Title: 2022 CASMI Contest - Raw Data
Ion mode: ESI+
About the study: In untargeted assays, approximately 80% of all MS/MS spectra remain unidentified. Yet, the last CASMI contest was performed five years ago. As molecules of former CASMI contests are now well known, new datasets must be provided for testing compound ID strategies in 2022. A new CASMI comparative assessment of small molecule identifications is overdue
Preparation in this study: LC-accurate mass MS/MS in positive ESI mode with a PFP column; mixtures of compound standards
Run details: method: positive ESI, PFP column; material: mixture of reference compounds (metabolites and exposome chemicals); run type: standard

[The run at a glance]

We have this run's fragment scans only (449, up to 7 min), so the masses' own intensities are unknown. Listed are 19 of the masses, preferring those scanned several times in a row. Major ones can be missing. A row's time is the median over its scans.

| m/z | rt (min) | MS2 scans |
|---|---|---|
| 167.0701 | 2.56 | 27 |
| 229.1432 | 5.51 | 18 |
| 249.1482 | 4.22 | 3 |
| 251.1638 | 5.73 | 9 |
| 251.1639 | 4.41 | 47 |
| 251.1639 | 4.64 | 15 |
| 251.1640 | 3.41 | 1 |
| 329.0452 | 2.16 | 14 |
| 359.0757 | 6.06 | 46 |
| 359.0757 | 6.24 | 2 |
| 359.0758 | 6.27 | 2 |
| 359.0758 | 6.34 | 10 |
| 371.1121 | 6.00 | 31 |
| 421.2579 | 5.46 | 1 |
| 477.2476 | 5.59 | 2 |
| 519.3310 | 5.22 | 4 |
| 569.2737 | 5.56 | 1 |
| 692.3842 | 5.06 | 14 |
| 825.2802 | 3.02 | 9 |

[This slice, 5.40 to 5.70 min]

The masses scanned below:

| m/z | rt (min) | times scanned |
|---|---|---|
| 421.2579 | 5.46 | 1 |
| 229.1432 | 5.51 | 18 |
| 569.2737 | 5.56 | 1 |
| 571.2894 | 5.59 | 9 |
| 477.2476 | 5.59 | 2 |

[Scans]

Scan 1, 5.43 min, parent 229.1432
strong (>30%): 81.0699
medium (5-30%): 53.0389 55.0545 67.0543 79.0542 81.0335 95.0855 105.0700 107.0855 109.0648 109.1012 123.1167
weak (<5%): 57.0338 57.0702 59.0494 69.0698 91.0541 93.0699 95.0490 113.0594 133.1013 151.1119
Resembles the [M+H]+ spectrum of Jasmonic acid (CCC=CCC1C(=O)CCC1CC(=O)O, m/z 211.1329); the precursor differs by +H2O. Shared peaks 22, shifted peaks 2. That gives C12H21O4+. Treat the relationship as a lead only.
Annotated peaks: 53.0389 = C4H5+ | 55.0545 = C4H7+ | 57.0338 = C3H5O+ | 57.0702 = C4H9+ | 59.0494 = C3H7O+ | 67.0543 = C5H7+ | 69.0698 = C5H9+ | 79.0542 = C6H7+ | 81.0335 = C5H5O+ | 81.0699 = C6H9+ | 91.0541 = C7H7+ | 93.0699 = C7H9+ | 95.0490 = C6H7O+ | 95.0855 = C7H11+ | 105.0700 = C8H9+ | 107.0855 = C8H11+ | 109.0648 = C7H9O+ | 109.1012 = C8H13+ | 113.0594 = C6H9O2+ | 123.1167 = C9H15+ | 133.1013 = C10H13+ | 151.1119 = C10H15O+

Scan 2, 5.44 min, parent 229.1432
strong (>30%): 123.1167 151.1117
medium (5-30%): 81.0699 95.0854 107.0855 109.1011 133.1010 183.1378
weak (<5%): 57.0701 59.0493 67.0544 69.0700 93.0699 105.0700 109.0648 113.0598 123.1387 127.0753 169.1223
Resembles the [M+H]+ spectrum of Piliformic-acid (CCCCCC=C(C(=O)O)C(C)C(=O)O, m/z 215.1278); the precursor differs by +CH2. 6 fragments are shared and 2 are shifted. Likely C12H20O4, observed as [M+H]+. Reads as one more CH2 (methylated form or homolog). The link is tentative.
Annotated peaks: 95.0854 = C7H11+ | 105.0700 = C8H9+ | 107.0855 = C8H11+ | 109.0648 = C7H9O+ | 109.1011 = C8H13+ | 113.0598 = C6H9O2+ | 123.1167 = C9H15+ | 133.1010 = C10H13+ | 151.1117 = C10H15O+

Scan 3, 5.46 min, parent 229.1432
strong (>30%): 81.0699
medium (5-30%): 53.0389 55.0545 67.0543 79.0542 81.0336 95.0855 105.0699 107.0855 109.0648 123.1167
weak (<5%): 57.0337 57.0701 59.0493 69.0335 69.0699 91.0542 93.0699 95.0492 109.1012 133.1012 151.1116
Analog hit: Jasmonic acid | CCC=CCC1C(=O)CCC1CC(=O)O | [M+H]+ | delta +18.0106 | +H2O. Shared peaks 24, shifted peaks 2. That gives C12H21O4+. The formula is firmer than the structure.
Annotated peaks: 53.0389 = C4H5+ | 55.0545 = C4H7+ | 57.0337 = C3H5O+ | 57.0701 = C4H9+ | 59.0493 = C3H7O+ | 67.0543 = C5H7+ | 69.0335 = C4H5O+ | 69.0699 = C5H9+ | 79.0542 = C6H7+ | 81.0336 = C5H5O+ | 81.0699 = C6H9+ | 91.0542 = C7H7+ | 93.0699 = C7H9+ | 95.0492 = C6H7O+ | 95.0855 = C7H11+ | 105.0699 = C8H9+ | 107.0855 = C8H11+ | 109.0648 = C7H9O+ | 109.1012 = C8H13+ | 123.1167 = C9H15+ | 133.1012 = C10H13+ | 151.1116 = C10H15O+

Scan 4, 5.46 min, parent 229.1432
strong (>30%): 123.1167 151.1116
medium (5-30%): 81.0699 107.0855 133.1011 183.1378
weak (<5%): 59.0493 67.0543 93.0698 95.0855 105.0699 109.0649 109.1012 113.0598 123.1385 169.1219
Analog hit: Piliformic-acid | CCCCCC=C(C(=O)O)C(C)C(=O)O | [M+H]+ | delta +14.0157 | +CH2. (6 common, 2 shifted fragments) That gives C12H20O4 ([M+H]+). Most simply one more CH2 (methylated form or homolog), position undetermined. The formula is firmer than the structure.
Annotated peaks: 95.0855 = C7H11+ | 105.0699 = C8H9+ | 107.0855 = C8H11+ | 109.0649 = C7H9O+ | 109.1012 = C8H13+ | 113.0598 = C6H9O2+ | 123.1167 = C9H15+ | 133.1011 = C10H13+ | 151.1116 = C10H15O+

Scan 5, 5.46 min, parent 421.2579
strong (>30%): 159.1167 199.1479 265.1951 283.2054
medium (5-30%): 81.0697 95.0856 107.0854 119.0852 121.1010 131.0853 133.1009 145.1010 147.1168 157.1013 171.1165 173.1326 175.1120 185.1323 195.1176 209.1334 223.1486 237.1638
Likely formula C24H36O6 ([M+H]+, ion C24H37O6+). (p = 0.83).
Annotated peaks: 81.0697 = C6H9+ | 95.0856 = C7H11+ | 107.0854 = C8H11+ | 119.0852 = C9H11+ | 121.1010 = C9H13+ | 131.0853 = C10H11+ | 133.1009 = C10H13+ | 145.1010 = C11H13+ | 147.1168 = C11H15+ | 157.1013 = C12H13+ | 159.1167 = C12H15+ | 171.1165 = C13H15+ | 173.1326 = C13H17+ | 175.1120 = C12H15O+ | 185.1323 = C14H17+ | 195.1176 = C15H15+ | 199.1479 = C15H19+ | 223.1486 = C17H19+ | 283.2054 = C20H27O+

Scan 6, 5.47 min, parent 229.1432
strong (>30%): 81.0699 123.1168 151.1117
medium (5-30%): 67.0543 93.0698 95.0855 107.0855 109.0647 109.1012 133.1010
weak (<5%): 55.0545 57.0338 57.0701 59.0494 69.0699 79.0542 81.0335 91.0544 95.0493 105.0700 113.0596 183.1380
Likely formula C12H20O4 ([M+H]+, ion C12H21O4+). (p = 0.79).
Annotated peaks: 67.0543 = C5H7+ | 81.0699 = C6H9+ | 93.0698 = C7H9+ | 95.0855 = C7H11+ | 107.0855 = C8H11+ | 109.0647 = C7H9O+ | 109.1012 = C8H13+ | 123.1168 = C9H15+ | 133.1010 = C10H13+ | 151.1117 = C10H15O+

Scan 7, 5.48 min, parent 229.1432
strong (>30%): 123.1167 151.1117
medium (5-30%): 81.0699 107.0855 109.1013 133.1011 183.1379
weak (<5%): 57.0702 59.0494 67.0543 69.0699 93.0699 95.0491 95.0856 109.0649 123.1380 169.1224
Likely formula C12H20O4 ([M+H]+, ion C12H21O4+). (p = 0.98).
Annotated peaks: 67.0543 = C5H7+ | 81.0699 = C6H9+ | 93.0699 = C7H9+ | 95.0856 = C7H11+ | 107.0855 = C8H11+ | 109.1013 = C8H13+ | 123.1167 = C9H15+ | 133.1011 = C10H13+ | 151.1117 = C10H15O+ | 183.1379 = C11H19O2+

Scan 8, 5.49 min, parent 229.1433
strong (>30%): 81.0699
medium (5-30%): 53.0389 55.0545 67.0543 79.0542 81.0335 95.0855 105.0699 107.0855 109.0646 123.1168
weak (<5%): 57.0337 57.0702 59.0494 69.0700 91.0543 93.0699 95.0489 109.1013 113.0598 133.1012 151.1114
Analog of Jasmonic acid (CCC=CCC1C(=O)CCC1CC(=O)O); mass difference +18.0106, +H2O. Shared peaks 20, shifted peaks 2. That gives C12H21O4+. The scaffold is a hypothesis.
Annotated peaks: 53.0389 = C4H5+ | 55.0545 = C4H7+ | 57.0337 = C3H5O+ | 57.0702 = C4H9+ | 59.0494 = C3H7O+ | 67.0543 = C5H7+ | 69.0700 = C5H9+ | 79.0542 = C6H7+ | 81.0335 = C5H5O+ | 81.0699 = C6H9+ | 91.0543 = C7H7+ | 93.0699 = C7H9+ | 95.0489 = C6H7O+ | 95.0855 = C7H11+ | 105.0699 = C8H9+ | 107.0855 = C8H11+ | 109.0646 = C7H9O+ | 109.1013 = C8H13+ | 113.0598 = C6H9O2+ | 123.1168 = C9H15+ | 133.1012 = C10H13+ | 151.1114 = C10H15O+

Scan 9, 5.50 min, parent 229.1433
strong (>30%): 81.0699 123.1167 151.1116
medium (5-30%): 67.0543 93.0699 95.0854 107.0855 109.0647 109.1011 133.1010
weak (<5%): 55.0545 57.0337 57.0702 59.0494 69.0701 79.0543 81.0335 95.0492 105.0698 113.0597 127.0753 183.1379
Likely formula C12H20O4 ([M+H]+, ion C12H21O4+). (p = 0.97).
Annotated peaks: 67.0543 = C5H7+ | 81.0335 = C5H5O+ | 81.0699 = C6H9+ | 93.0699 = C7H9+ | 95.0854 = C7H11+ | 107.0855 = C8H11+ | 109.0647 = C7H9O+ | 109.1011 = C8H13+ | 123.1167 = C9H15+ | 133.1010 = C10H13+ | 151.1116 = C10H15O+

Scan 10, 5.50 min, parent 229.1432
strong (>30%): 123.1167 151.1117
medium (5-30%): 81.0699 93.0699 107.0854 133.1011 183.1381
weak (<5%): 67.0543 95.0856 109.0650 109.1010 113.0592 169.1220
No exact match. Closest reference: Piliformic-acid, CCCCCC=C(C(=O)O)C(C)C(=O)O ([M+H]+ 215.1278), shifted by +14.0157 (+CH2). 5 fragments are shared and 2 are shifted. That gives C12H20O4 ([M+H]+). Most simply one more CH2 (methylated form or homolog), position undetermined. The formula is firmer than the structure.
Annotated peaks: 95.0856 = C7H11+ | 107.0854 = C8H11+ | 109.0650 = C7H9O+ | 109.1010 = C8H13+ | 113.0592 = C6H9O2+ | 123.1167 = C9H15+ | 133.1011 = C10H13+ | 151.1117 = C10H15O+

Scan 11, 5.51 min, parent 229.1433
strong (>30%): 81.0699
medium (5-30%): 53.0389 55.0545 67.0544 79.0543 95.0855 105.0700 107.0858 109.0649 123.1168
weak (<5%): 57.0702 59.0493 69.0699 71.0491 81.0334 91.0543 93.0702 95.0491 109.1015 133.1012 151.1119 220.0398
The ion is C12H21O4+. (p = 1.00).
Annotated peaks: 53.0389 = C4H5+ | 55.0545 = C4H7+ | 59.0493 = C3H7O+ | 67.0544 = C5H7+ | 69.0699 = C5H9+ | 79.0543 = C6H7+ | 81.0334 = C5H5O+ | 81.0699 = C6H9+ | 93.0702 = C7H9+ | 95.0855 = C7H11+ | 105.0700 = C8H9+ | 107.0858 = C8H11+ | 109.0649 = C7H9O+ | 123.1168 = C9H15+

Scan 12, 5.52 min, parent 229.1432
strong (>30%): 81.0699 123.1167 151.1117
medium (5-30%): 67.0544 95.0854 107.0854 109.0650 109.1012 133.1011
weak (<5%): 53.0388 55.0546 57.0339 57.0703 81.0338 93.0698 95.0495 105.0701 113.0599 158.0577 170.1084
Likely formula C12H20O4 ([M+H]+, ion C12H21O4+). (p = 0.97).
Annotated peaks: 67.0544 = C5H7+ | 81.0699 = C6H9+ | 95.0854 = C7H11+ | 107.0854 = C8H11+ | 109.0650 = C7H9O+ | 109.1012 = C8H13+ | 123.1167 = C9H15+ | 133.1011 = C10H13+ | 151.1117 = C10H15O+

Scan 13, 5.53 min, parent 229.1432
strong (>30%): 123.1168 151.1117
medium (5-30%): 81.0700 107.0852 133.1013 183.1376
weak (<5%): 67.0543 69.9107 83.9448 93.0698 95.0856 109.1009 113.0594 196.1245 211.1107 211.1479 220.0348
Likely formula C12H20O4 ([M+H]+, ion C12H21O4+). (p = 0.98).
Annotated peaks: 67.0543 = C5H7+ | 81.0700 = C6H9+ | 107.0852 = C8H11+ | 123.1168 = C9H15+ | 133.1013 = C10H13+ | 151.1117 = C10H15O+ | 183.1376 = C11H19O2+

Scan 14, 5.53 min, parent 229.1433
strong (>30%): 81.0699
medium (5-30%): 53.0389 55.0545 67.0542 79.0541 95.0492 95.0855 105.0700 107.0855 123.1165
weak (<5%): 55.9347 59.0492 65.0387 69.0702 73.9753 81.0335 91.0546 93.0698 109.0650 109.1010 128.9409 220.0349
Likely formula C12H20O4 ([M+H]+, ion C12H21O4+). (p = 0.96).
Annotated peaks: 53.0389 = C4H5+ | 55.0545 = C4H7+ | 67.0542 = C5H7+ | 79.0541 = C6H7+ | 81.0699 = C6H9+ | 93.0698 = C7H9+ | 95.0492 = C6H7O+ | 95.0855 = C7H11+ | 105.0700 = C8H9+ | 107.0855 = C8H11+ | 109.0650 = C7H9O+ | 123.1165 = C9H15+

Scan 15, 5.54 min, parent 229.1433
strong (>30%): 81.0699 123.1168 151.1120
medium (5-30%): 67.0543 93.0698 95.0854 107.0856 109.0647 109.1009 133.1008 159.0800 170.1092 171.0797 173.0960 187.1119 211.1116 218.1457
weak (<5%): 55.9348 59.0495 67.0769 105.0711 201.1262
Likely formula C12H20O4 ([M+H]+, ion C12H21O4+). (p = 0.95).
Annotated peaks: 59.0495 = C3H7O+ | 67.0543 = C5H7+ | 81.0699 = C6H9+ | 93.0698 = C7H9+ | 95.0854 = C7H11+ | 107.0856 = C8H11+ | 109.0647 = C7H9O+ | 109.1009 = C8H13+ | 123.1168 = C9H15+ | 133.1008 = C10H13+ | 151.1120 = C10H15O+ | 159.0800 = C11H11O+

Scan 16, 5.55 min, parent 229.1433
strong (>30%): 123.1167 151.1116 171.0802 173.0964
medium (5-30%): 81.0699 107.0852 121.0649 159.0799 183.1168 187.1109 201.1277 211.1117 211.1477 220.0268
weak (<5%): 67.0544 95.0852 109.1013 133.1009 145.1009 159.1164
Likely formula C12H20O4 ([M+H]+, ion C12H21O4+). (p = 0.90).
Annotated peaks: 67.0544 = C5H7+ | 81.0699 = C6H9+ | 95.0852 = C7H11+ | 107.0852 = C8H11+ | 109.1013 = C8H13+ | 121.0649 = C8H9O+ | 123.1167 = C9H15+ | 133.1009 = C10H13+ | 145.1009 = C11H13+ | 151.1116 = C10H15O+ | 159.0799 = C11H11O+

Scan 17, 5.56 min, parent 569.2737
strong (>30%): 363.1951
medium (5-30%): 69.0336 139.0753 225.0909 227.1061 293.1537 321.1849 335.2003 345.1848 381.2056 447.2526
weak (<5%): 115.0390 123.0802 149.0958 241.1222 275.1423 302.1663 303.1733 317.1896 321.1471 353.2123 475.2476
Best ion formula, uncertain: C32H41O9+. (p = 0.84).
Annotated peaks: 69.0336 = C4H5O+ | 139.0753 = C8H11O2+ | 225.0909 = C15H13O2+ | 227.1061 = C15H15O2+ | 241.1222 = C16H17O2+ | 293.1537 = C20H21O2+ | 303.1733 = C22H23O+ | 317.1896 = C23H25O+ | 321.1849 = C22H25O2+ | 335.2003 = C23H27O2+ | 345.1848 = C24H25O2+ | 363.1951 = C24H27O3+ | 381.2056 = C24H29O4+ | 447.2526 = C29H35O4+

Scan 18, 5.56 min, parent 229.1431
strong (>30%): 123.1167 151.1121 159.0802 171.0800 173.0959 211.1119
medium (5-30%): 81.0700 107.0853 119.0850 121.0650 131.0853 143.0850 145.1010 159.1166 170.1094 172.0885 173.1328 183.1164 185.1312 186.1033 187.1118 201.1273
Likely formula C12H20O4 ([M+H]+, ion C12H21O4+).

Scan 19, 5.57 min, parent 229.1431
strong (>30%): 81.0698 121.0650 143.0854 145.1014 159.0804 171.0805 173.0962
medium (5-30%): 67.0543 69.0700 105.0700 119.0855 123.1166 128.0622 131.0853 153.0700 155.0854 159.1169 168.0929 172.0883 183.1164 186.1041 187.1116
Likely formula C12H20O4 ([M+H]+, ion C12H21O4+). (p = 0.92).
Annotated peaks: 67.0543 = C5H7+ | 69.0700 = C5H9+ | 81.0698 = C6H9+ | 105.0700 = C8H9+ | 119.0855 = C9H11+ | 121.0650 = C8H9O+ | 123.1166 = C9H15+ | 128.0622 = C10H8+• | 131.0853 = C10H11+ | 143.0854 = C11H11+ | 145.1014 = C11H13+ | 159.0804 = C11H11O+

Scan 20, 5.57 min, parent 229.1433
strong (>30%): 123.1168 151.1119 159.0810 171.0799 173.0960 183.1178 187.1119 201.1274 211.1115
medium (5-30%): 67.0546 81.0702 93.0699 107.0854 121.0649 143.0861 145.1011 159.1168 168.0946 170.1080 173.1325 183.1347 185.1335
Likely formula C12H20O4 ([M+H]+, ion C12H21O4+).

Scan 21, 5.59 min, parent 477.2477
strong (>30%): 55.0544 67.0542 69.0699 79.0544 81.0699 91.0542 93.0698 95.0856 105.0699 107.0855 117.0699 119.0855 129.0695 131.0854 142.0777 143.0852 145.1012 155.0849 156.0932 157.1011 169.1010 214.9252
The ion is C26H37O8+. (p = 0.91).
Annotated peaks: 55.0544 = C4H7+ | 67.0542 = C5H7+ | 69.0699 = C5H9+ | 79.0544 = C6H7+ | 81.0699 = C6H9+ | 91.0542 = C7H7+ | 93.0698 = C7H9+ | 95.0856 = C7H11+ | 105.0699 = C8H9+ | 107.0855 = C8H11+ | 117.0699 = C9H9+ | 119.0855 = C9H11+ | 129.0695 = C10H9+ | 131.0854 = C10H11+ | 142.0777 = C11H10+• | 143.0852 = C11H11+ | 145.1012 = C11H13+ | 155.0849 = C12H11+ | 156.0932 = C12H12+• | 157.1011 = C12H13+ | 169.1010 = C13H13+

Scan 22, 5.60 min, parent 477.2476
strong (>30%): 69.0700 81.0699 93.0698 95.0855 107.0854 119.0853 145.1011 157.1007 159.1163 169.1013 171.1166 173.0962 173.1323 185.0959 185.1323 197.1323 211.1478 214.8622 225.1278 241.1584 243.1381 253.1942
Likely formula C26H36O8 ([M+H]+, ion C26H37O8+). (p = 0.77).
Annotated peaks: 69.0700 = C5H9+ | 81.0699 = C6H9+ | 93.0698 = C7H9+ | 95.0855 = C7H11+ | 107.0854 = C8H11+ | 119.0853 = C9H11+ | 145.1011 = C11H13+ | 157.1007 = C12H13+ | 159.1163 = C12H15+ | 169.1013 = C13H13+ | 171.1166 = C13H15+ | 173.0962 = C12H13O+ | 173.1323 = C13H17+ | 185.0959 = C13H13O+ | 185.1323 = C14H17+ | 197.1323 = C15H17+ | 211.1478 = C16H19+ | 225.1278 = C16H17O+ | 241.1584 = C17H21O+ | 243.1381 = C16H19O2+ | 253.1942 = C19H25+

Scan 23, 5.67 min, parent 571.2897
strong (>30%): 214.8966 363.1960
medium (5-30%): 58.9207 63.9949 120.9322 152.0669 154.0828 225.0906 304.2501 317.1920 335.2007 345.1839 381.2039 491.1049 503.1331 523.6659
Best ion formula, uncertain: C32H43O9+. (p = 0.84).
Annotated peaks: 225.0906 = C15H13O2+ | 335.2007 = C23H27O2+ | 345.1839 = C24H25O2+ | 363.1960 = C24H27O3+

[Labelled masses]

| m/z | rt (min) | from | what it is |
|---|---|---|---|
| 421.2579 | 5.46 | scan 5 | probably C24H36O6 [M+H]+ |
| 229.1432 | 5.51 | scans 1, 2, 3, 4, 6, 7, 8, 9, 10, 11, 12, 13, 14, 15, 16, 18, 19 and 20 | probably C12H20O4 [M+H]+ |
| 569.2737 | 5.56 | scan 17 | tentatively C32H41O9+ |
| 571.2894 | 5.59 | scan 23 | tentatively C32H43O9+ |
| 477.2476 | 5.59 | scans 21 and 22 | probably C26H36O8 [M+H]+ |